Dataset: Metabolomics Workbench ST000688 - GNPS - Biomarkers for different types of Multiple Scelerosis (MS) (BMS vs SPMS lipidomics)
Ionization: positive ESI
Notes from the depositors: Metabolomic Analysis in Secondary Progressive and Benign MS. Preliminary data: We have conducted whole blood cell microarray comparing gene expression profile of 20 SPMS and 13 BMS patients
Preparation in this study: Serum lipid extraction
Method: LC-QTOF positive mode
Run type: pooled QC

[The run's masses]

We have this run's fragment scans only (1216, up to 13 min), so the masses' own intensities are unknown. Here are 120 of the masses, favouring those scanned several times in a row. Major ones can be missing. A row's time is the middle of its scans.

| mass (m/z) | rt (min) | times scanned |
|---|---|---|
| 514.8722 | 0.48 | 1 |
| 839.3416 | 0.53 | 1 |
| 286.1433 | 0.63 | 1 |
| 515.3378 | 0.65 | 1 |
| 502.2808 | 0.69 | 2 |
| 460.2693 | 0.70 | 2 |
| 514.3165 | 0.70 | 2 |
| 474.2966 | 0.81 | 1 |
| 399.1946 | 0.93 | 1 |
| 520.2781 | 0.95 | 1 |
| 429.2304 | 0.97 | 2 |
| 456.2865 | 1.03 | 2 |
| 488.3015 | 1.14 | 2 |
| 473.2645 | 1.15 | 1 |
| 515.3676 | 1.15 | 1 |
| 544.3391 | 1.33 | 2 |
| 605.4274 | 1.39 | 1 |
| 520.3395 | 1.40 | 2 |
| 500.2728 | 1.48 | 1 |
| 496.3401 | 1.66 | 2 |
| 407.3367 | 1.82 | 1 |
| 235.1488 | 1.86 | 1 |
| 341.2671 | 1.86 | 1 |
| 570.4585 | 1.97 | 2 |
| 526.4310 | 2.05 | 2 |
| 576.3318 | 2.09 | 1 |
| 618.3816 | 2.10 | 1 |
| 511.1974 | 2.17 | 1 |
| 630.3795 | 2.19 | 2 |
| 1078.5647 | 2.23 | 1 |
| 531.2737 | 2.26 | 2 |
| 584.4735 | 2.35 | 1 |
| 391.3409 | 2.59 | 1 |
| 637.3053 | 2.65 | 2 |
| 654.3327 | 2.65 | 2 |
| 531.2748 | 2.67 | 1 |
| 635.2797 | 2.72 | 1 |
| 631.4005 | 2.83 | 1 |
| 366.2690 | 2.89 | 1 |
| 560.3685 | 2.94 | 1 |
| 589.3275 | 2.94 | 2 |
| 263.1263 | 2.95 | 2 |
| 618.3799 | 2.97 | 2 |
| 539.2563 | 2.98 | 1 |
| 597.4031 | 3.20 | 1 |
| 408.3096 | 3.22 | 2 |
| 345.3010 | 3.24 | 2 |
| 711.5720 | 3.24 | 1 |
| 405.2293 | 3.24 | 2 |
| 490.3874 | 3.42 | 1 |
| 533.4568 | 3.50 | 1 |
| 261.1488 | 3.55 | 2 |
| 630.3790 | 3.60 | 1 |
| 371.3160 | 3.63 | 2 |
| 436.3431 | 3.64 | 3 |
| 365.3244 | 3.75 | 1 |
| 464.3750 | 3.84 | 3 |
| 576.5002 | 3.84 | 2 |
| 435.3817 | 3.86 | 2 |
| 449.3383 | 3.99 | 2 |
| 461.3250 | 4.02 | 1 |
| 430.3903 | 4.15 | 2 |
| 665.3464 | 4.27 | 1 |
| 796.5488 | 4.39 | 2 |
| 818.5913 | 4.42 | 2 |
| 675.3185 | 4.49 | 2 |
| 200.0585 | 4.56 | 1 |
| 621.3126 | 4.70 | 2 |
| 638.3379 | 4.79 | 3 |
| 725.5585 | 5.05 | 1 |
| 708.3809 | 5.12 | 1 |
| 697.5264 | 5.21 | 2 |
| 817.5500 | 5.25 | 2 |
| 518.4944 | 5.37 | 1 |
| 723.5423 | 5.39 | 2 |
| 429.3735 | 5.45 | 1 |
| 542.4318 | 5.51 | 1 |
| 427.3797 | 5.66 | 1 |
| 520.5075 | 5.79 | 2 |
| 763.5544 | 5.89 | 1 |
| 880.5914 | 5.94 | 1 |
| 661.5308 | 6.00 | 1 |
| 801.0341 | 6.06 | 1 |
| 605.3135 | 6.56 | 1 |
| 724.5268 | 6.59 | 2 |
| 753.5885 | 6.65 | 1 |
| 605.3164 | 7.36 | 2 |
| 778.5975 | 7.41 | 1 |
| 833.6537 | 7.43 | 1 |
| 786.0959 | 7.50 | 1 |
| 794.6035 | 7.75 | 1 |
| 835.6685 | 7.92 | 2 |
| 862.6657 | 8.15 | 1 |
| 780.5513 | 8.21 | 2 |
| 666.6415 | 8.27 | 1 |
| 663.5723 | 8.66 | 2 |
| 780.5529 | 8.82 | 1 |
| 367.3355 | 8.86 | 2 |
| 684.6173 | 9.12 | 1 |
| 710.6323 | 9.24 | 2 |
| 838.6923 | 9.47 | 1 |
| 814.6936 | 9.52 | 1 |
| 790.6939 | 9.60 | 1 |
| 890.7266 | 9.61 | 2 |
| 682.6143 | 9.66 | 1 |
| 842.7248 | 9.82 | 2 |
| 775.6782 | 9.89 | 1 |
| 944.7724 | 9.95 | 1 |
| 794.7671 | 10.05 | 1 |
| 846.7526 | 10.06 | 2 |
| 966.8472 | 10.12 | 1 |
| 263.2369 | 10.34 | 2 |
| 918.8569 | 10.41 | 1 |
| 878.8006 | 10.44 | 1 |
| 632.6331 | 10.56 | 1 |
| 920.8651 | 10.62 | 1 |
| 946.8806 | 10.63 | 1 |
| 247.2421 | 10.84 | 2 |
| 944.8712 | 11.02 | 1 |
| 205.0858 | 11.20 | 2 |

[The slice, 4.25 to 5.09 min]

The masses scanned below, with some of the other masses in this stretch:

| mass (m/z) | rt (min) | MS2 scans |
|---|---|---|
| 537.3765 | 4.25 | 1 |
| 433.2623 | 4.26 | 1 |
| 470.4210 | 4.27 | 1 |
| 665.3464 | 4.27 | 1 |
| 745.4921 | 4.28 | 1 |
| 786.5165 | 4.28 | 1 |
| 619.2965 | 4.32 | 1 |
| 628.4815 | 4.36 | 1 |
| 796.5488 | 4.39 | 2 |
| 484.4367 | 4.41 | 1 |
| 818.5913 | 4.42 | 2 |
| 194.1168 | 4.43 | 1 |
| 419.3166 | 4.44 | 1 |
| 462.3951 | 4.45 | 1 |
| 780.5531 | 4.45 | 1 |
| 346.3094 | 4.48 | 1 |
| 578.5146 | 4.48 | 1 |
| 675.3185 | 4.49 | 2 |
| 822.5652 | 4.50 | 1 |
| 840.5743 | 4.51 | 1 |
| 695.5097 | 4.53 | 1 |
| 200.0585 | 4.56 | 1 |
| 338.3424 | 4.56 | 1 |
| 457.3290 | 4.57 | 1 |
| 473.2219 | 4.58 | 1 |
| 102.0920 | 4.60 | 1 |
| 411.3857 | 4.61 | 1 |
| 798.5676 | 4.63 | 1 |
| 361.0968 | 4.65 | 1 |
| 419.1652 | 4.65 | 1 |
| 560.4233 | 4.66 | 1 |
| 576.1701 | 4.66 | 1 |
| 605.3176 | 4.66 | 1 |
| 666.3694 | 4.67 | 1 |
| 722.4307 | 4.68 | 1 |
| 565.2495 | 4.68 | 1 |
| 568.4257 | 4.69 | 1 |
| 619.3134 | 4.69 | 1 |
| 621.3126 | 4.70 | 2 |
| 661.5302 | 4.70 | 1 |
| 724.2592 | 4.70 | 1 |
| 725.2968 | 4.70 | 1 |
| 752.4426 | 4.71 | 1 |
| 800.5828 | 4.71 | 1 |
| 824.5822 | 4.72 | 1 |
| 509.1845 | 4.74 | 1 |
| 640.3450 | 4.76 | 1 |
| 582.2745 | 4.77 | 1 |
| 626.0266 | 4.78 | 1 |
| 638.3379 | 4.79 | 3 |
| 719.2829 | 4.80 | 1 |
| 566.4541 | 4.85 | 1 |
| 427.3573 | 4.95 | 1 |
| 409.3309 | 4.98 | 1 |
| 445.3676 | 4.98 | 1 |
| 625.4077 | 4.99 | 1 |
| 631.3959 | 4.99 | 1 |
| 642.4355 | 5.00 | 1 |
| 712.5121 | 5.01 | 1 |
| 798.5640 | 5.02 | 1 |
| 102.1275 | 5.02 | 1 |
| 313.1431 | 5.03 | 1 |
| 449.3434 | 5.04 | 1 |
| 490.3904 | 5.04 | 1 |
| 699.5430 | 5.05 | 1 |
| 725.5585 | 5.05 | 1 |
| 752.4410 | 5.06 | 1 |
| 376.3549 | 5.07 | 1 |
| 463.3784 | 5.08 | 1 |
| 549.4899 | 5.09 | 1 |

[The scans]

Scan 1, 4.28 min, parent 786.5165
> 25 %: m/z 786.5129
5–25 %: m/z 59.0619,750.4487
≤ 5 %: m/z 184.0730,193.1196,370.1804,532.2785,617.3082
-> Tentative composition C46H68N5O6+. Another ion of the same compound would help confirm this.

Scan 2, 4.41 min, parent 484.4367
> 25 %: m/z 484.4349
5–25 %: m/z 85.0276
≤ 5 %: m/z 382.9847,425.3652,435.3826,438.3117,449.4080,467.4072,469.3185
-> Tentative composition C29H58NO4+. Class: Fatty Acyls.
Assigned peaks: 85.0276 C4H5O2+ | 425.3652 C26H49O4+ loss of C3H9N | 435.3826 C28H51O3+ | 467.4072 C29H55O4+ loss of NH3 | 484.4349 precursor

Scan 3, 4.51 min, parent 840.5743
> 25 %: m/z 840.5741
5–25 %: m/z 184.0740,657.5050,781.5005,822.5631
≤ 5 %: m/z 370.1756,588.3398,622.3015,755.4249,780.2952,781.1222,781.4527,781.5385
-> Tentative composition C46H83NO10P+. Another ion of the same compound would help confirm this.
Assigned peaks: 184.0740 C5H15NO4P+ | 370.1756 C18H29NO5P+ | 781.5005 C43H74O10P+ loss of C3H9N | 822.5631 C46H81NO9P+ loss of H2O | 840.5741 precursor

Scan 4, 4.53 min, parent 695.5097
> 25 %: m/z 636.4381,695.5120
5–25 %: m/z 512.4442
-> C37H73N2NaO6P+; most likely C37H73N2O6P as [M+Na]+. No structure assigned. Class: Sphingolipids.
Assigned peaks: 636.4381 C34H64NNaO6P+ loss of C3H9N | 695.5120 precursor

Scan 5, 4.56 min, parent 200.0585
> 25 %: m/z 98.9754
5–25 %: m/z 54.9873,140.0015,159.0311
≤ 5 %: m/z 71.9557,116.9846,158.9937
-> Likely calcium adduct ion: CaC7H14NO3+.

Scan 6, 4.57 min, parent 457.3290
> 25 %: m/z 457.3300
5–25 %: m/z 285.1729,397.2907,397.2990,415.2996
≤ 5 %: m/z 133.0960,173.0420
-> Tentative composition C27H46NaO4+. Another ion of the same compound would help confirm this.

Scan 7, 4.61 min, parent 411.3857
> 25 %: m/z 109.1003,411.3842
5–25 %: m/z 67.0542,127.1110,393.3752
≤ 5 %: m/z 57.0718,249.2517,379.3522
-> Ion formula C26H51O3+; adduct and structure open. Class: Fatty Acyls.
Assigned peaks: 67.0542 C5H7+ | 109.1003 C8H13+ | 127.1110 C8H15O+ | 393.3752 C26H49O2+ loss of H2O | 411.3842 precursor

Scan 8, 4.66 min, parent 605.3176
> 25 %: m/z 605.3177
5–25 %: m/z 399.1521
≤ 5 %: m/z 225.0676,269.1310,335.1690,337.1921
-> C33H51O6P2+; most likely C33H50O6P2 as [M+H]+. No structure assigned. This scan alone may not settle the call.
Assigned peaks: 225.0676 C11H14O3P+ | 337.1921 C19H30O3P+ | 605.3177 precursor

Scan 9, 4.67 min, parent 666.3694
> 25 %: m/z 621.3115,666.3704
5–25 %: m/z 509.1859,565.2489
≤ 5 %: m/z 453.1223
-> Losses from the precursor: C2H7N to 621.3115. Ranked ion formulas (unconfirmed): C31H56NO14+ 0.32. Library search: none.

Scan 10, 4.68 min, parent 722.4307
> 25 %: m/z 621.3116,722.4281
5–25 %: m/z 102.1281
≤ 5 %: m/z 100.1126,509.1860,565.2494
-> By mass alone: 102.1281 C6H16N+. Ranked ion formulas (unconfirmed): C35H64NO14+ 0.10. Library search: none.

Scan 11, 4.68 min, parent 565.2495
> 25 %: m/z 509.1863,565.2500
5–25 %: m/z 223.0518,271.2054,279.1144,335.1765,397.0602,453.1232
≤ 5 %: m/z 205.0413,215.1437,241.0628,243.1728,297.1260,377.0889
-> Tentative composition C29H43O7P2+.
Assigned peaks: 215.1437 C15H19O+ | 223.0518 C11H12O3P+ | 271.2054 C19H27O+ | 397.0602 C17H19O7P2+ | 453.1232 C21H27O7P2+ | 509.1863 C25H35O7P2+ loss of C4H8 | 565.2500 precursor

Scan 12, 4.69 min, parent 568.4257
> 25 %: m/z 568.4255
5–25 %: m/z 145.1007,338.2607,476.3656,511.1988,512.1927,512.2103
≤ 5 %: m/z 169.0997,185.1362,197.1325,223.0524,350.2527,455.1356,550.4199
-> By mass alone: 145.1007 C11H13+. Formula: undetermined. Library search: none.

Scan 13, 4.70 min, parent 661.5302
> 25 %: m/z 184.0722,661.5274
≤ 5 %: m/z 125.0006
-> Lipid: SM 31:1;O2 (C36H73N2O6P, [M+H]+).
Assigned peaks: 184.0722 C5H15NO4P+ | 661.5274 precursor

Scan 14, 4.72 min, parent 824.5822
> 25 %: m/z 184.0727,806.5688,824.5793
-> Tentatively the lipid PC O-38:6;O2 (C46H82NO9P, [M+H]+).
Assigned peaks: 184.0727 C5H15NO4P+ | 806.5688 C46H81NO8P+ loss of H2O | 824.5793 precursor

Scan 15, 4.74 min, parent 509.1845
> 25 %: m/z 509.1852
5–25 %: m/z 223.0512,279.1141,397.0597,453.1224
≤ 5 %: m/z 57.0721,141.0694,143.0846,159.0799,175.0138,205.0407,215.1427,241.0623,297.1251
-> Likely metal adduct ion.

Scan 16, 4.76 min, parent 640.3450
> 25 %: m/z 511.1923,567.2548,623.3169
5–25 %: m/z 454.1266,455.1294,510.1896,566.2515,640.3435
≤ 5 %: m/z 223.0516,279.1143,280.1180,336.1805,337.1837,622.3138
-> Losses from the precursor: NH3 to 623.3169. Formula: undetermined. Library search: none.

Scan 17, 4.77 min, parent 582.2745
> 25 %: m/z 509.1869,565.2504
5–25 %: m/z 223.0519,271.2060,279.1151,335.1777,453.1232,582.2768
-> Tentative composition C29H46NO7P2+.
Assigned peaks: 223.0519 C11H12O3P+ | 271.2060 C19H27O+ | 453.1232 C21H27O7P2+ | 509.1869 C25H35O7P2+ loss of C4H11N | 565.2504 C29H43O7P2+ loss of NH3 | 582.2768 precursor

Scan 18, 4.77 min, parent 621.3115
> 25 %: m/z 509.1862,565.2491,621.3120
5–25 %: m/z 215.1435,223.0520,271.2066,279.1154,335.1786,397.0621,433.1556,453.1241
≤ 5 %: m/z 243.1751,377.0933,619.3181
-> C33H51O7P2+; most likely C33H50O7P2 as [M+H]+. No structure assigned. Class: Benzene and substituted derivatives.
Assigned peaks: 215.1435 C15H19O+ | 223.0520 C11H12O3P+ | 243.1751 C17H23O+ | 271.2066 C19H27O+ | 377.0933 C15H23O7P2+ | 397.0621 C17H19O7P2+ | 433.1556 C19H31O7P2+ | 453.1241 C21H27O7P2+ | 509.1862 C25H35O7P2+ | 565.2491 C29H43O7P2+ loss of C4H8 | 621.3120 precursor

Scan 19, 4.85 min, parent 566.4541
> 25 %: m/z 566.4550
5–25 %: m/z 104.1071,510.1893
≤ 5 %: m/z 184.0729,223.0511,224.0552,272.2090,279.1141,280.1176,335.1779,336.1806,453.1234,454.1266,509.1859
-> Tentative composition C30H65NO6P+.

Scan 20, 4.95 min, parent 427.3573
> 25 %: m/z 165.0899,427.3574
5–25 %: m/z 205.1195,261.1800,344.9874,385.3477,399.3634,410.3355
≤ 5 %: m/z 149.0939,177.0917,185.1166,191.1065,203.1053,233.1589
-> Tentative composition C29H47O2+. Another ion of the same compound would help confirm this.
Assigned peaks: 165.0899 C10H13O2+ | 177.0917 C11H13O2+ | 191.1065 C12H15O2+ | 203.1053 C13H15O2+ | 385.3477 C27H45O+ loss of C2H2O | 399.3634 C28H47O+ loss of CO | 427.3574 precursor

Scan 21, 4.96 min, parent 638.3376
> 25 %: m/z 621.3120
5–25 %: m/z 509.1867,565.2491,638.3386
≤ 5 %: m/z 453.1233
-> Tentative composition C33H54NO7P2+.
Chance of each structure for C33H50O7P2 [M+NH4]+: CC(C)(C)c1ccc(OP2OCC3(CO2)COP(=O)(Oc2ccc(C(C)(C)C)cc2C(C)(C)C)OC3)c(C(C)(C)C)c1: 39% | something else: 61%
Assigned peaks: 509.1867 C25H35O7P2+ | 565.2491 C29H43O7P2+ loss of C4H11N | 621.3120 C33H51O7P2+ loss of NH3 | 638.3386 precursor

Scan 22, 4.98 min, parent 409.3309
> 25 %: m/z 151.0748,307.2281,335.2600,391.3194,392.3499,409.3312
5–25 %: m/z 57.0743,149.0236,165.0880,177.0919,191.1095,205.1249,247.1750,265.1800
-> Losses from the precursor: H2O to 391.3194. Ranked ion formulas (unconfirmed): C25H45O4+ 0.93. Under C25H45O4+: peaks explained: 391.3194 C25H43O3+, 335.2600 C21H35O3+, 307.2281 C19H31O3+, 265.1800 C16H25O3+, 177.0919 C11H13O2+, 151.0748 C9H11O2+. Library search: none.

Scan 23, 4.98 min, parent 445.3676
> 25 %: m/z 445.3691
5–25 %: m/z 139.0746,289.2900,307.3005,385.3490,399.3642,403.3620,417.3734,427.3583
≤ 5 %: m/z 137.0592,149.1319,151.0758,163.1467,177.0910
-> Ion formula C29H49O3+; adduct and structure open.
Assigned peaks: 137.0592 C8H9O2+ | 139.0746 C8H11O2+ | 149.1319 C11H17+ | 151.0758 C9H11O2+ | 163.1467 C12H19+ | 177.0910 C11H13O2+ | 289.2900 C21H37+ | 307.3005 C21H39O+ | 385.3490 C27H45O+ loss of C2H4O2 | 399.3642 C28H47O+ loss of CH2O2 | 417.3734 C28H49O2+ loss of CO | 427.3583 C29H47O2+ loss of H2O | 445.3691 precursor

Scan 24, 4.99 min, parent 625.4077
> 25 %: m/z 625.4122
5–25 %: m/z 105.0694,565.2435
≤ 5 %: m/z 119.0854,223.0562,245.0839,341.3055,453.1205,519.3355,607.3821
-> By mass alone: 119.0854 C9H11+, 105.0694 C8H9+. Formula: undetermined. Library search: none.

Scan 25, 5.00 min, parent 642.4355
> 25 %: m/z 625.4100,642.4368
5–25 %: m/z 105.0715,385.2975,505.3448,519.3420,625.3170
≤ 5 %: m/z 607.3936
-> Tentative composition C38H60NO7+.
Assigned peaks: 625.4100 C38H57O7+ loss of NH3 | 642.4368 precursor

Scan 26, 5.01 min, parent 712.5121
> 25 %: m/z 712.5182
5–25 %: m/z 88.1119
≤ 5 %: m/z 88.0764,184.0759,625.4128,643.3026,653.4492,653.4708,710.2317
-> By mass alone: 88.1119 C5H14N+, 88.0764 C4H10NO+. Formula: undetermined. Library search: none.

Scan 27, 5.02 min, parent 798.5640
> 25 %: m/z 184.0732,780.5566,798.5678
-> Tentatively the lipid PC 36:4;O (C44H80NO9P, [M+H]+).
Assigned peaks: 184.0732 C5H15NO4P+ | 780.5566 C44H79NO8P+ loss of H2O | 798.5678 precursor

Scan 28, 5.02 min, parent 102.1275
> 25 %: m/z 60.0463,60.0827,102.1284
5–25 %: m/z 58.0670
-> Tentative composition C6H16N+.

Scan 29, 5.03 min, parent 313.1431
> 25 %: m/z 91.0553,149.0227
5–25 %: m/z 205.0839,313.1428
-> Tentatively Benzyl butyl phthalate, CCCCOC(=O)c1ccccc1C(=O)OCc1ccccc1 or a related isomer (C19H20O4, [M+H]+). Class: Benzene and substituted derivatives.
Assigned peaks: 91.0553 C7H7+ | 149.0227 C8H5O3+ | 313.1428 precursor

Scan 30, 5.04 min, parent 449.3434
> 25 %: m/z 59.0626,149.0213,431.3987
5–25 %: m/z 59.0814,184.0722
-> Tentative composition C29H46NaO2+. Another ion of the same compound would help confirm this.

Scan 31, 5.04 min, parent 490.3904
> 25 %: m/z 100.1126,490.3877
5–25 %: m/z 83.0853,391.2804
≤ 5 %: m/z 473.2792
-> C30H52NO4+; most likely C30H51NO4 as [M+H]+. No structure assigned.
Assigned peaks: 83.0853 C6H11+ | 100.1126 C6H14N+ | 490.3877 precursor

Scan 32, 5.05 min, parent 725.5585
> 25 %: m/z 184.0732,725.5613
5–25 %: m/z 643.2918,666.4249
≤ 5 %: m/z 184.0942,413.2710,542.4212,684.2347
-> Probably SM 36:4;O2, C41H77N2O6P, as [M+H]+.
Assigned peaks: 184.0732 C5H15NO4P+ | 725.5613 precursor

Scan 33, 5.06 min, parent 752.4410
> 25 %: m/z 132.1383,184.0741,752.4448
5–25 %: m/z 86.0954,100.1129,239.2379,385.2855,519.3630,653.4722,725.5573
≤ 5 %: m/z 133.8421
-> By mass alone: 132.1383 C7H18NO+, 100.1129 C6H14N+, 86.0954 C5H12N+. Formula: undetermined. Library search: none.

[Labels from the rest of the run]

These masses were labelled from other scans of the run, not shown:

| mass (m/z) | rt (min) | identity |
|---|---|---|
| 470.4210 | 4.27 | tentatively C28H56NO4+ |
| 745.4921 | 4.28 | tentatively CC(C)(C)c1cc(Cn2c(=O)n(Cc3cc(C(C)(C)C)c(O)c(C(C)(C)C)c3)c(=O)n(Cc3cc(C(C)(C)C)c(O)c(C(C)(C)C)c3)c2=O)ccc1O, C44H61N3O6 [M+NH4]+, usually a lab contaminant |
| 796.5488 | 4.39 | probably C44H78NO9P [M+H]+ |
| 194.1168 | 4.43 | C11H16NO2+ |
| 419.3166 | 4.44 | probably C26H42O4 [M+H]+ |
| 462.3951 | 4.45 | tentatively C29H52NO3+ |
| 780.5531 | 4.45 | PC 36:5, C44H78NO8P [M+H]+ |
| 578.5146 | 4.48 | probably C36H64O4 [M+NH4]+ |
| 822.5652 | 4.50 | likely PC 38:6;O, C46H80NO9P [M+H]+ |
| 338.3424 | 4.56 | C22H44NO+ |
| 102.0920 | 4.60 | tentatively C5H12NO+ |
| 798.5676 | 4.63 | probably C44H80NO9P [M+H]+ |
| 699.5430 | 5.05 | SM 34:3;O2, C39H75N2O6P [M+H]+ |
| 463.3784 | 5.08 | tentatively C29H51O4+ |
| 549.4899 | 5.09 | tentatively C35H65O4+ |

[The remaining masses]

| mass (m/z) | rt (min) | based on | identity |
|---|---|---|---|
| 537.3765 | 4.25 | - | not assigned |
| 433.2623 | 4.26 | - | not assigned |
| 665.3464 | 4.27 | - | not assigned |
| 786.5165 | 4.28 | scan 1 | tentatively C46H68N5O6+ |
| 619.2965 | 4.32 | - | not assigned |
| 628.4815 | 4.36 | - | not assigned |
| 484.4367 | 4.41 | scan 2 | tentatively C29H58NO4+ |
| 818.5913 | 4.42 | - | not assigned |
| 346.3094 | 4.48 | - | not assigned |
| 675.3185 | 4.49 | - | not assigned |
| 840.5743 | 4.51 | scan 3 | tentatively C46H83NO10P+ |
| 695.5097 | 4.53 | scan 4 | probably C37H73N2O6P [M+Na]+ |
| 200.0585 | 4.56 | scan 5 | probably a calcium adduct ion |
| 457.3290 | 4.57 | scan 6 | tentatively C27H46NaO4+ |
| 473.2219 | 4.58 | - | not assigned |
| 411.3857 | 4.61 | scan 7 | C26H51O3+ |
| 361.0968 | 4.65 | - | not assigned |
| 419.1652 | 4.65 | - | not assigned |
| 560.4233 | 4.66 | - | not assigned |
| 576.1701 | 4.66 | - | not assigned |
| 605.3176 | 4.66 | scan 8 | probably C33H50O6P2 [M+H]+ |
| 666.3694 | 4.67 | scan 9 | not assigned |
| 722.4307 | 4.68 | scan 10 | not assigned |
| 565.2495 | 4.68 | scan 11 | tentatively C29H43O7P2+ |
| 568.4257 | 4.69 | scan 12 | not assigned |
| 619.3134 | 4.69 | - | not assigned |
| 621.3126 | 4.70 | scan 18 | probably C33H50O7P2 [M+H]+ |
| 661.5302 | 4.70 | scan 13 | SM 31:1;O2, C36H73N2O6P [M+H]+ |
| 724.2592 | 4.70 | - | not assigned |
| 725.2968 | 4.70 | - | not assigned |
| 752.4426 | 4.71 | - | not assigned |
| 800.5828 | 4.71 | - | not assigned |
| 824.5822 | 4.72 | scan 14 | tentatively PC O-38:6;O2, C46H82NO9P [M+H]+ |
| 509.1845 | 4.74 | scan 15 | probably a metal adduct ion |
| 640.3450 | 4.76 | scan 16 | not assigned |
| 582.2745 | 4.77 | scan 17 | tentatively C29H46NO7P2+ |
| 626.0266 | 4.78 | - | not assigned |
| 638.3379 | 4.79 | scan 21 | tentatively C33H54NO7P2+ |
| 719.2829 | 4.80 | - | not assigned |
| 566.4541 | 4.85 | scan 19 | tentatively C30H65NO6P+ |
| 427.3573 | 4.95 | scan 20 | tentatively C29H47O2+ |
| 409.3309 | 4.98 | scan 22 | not assigned |
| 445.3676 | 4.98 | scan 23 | C29H49O3+ |
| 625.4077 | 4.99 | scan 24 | not assigned |
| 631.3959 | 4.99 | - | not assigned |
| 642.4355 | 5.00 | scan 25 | tentatively C38H60NO7+ |
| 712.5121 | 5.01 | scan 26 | not assigned |
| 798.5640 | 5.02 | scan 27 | tentatively PC 36:4;O, C44H80NO9P [M+H]+ |
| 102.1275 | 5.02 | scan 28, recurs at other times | tentatively C6H16N+ (perhaps background, or a peak's tail) |
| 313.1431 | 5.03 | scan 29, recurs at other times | tentatively Benzyl butyl phthalate or an isomer, C19H20O4 [M+H]+, usually a lab contaminant (perhaps background, or a peak's tail) |
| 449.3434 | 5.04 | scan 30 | tentatively C29H46NaO2+ |
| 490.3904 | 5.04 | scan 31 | probably C30H51NO4 [M+H]+ |
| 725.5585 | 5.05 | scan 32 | likely SM 36:4;O2, C41H77N2O6P [M+H]+ |
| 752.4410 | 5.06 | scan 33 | not assigned |
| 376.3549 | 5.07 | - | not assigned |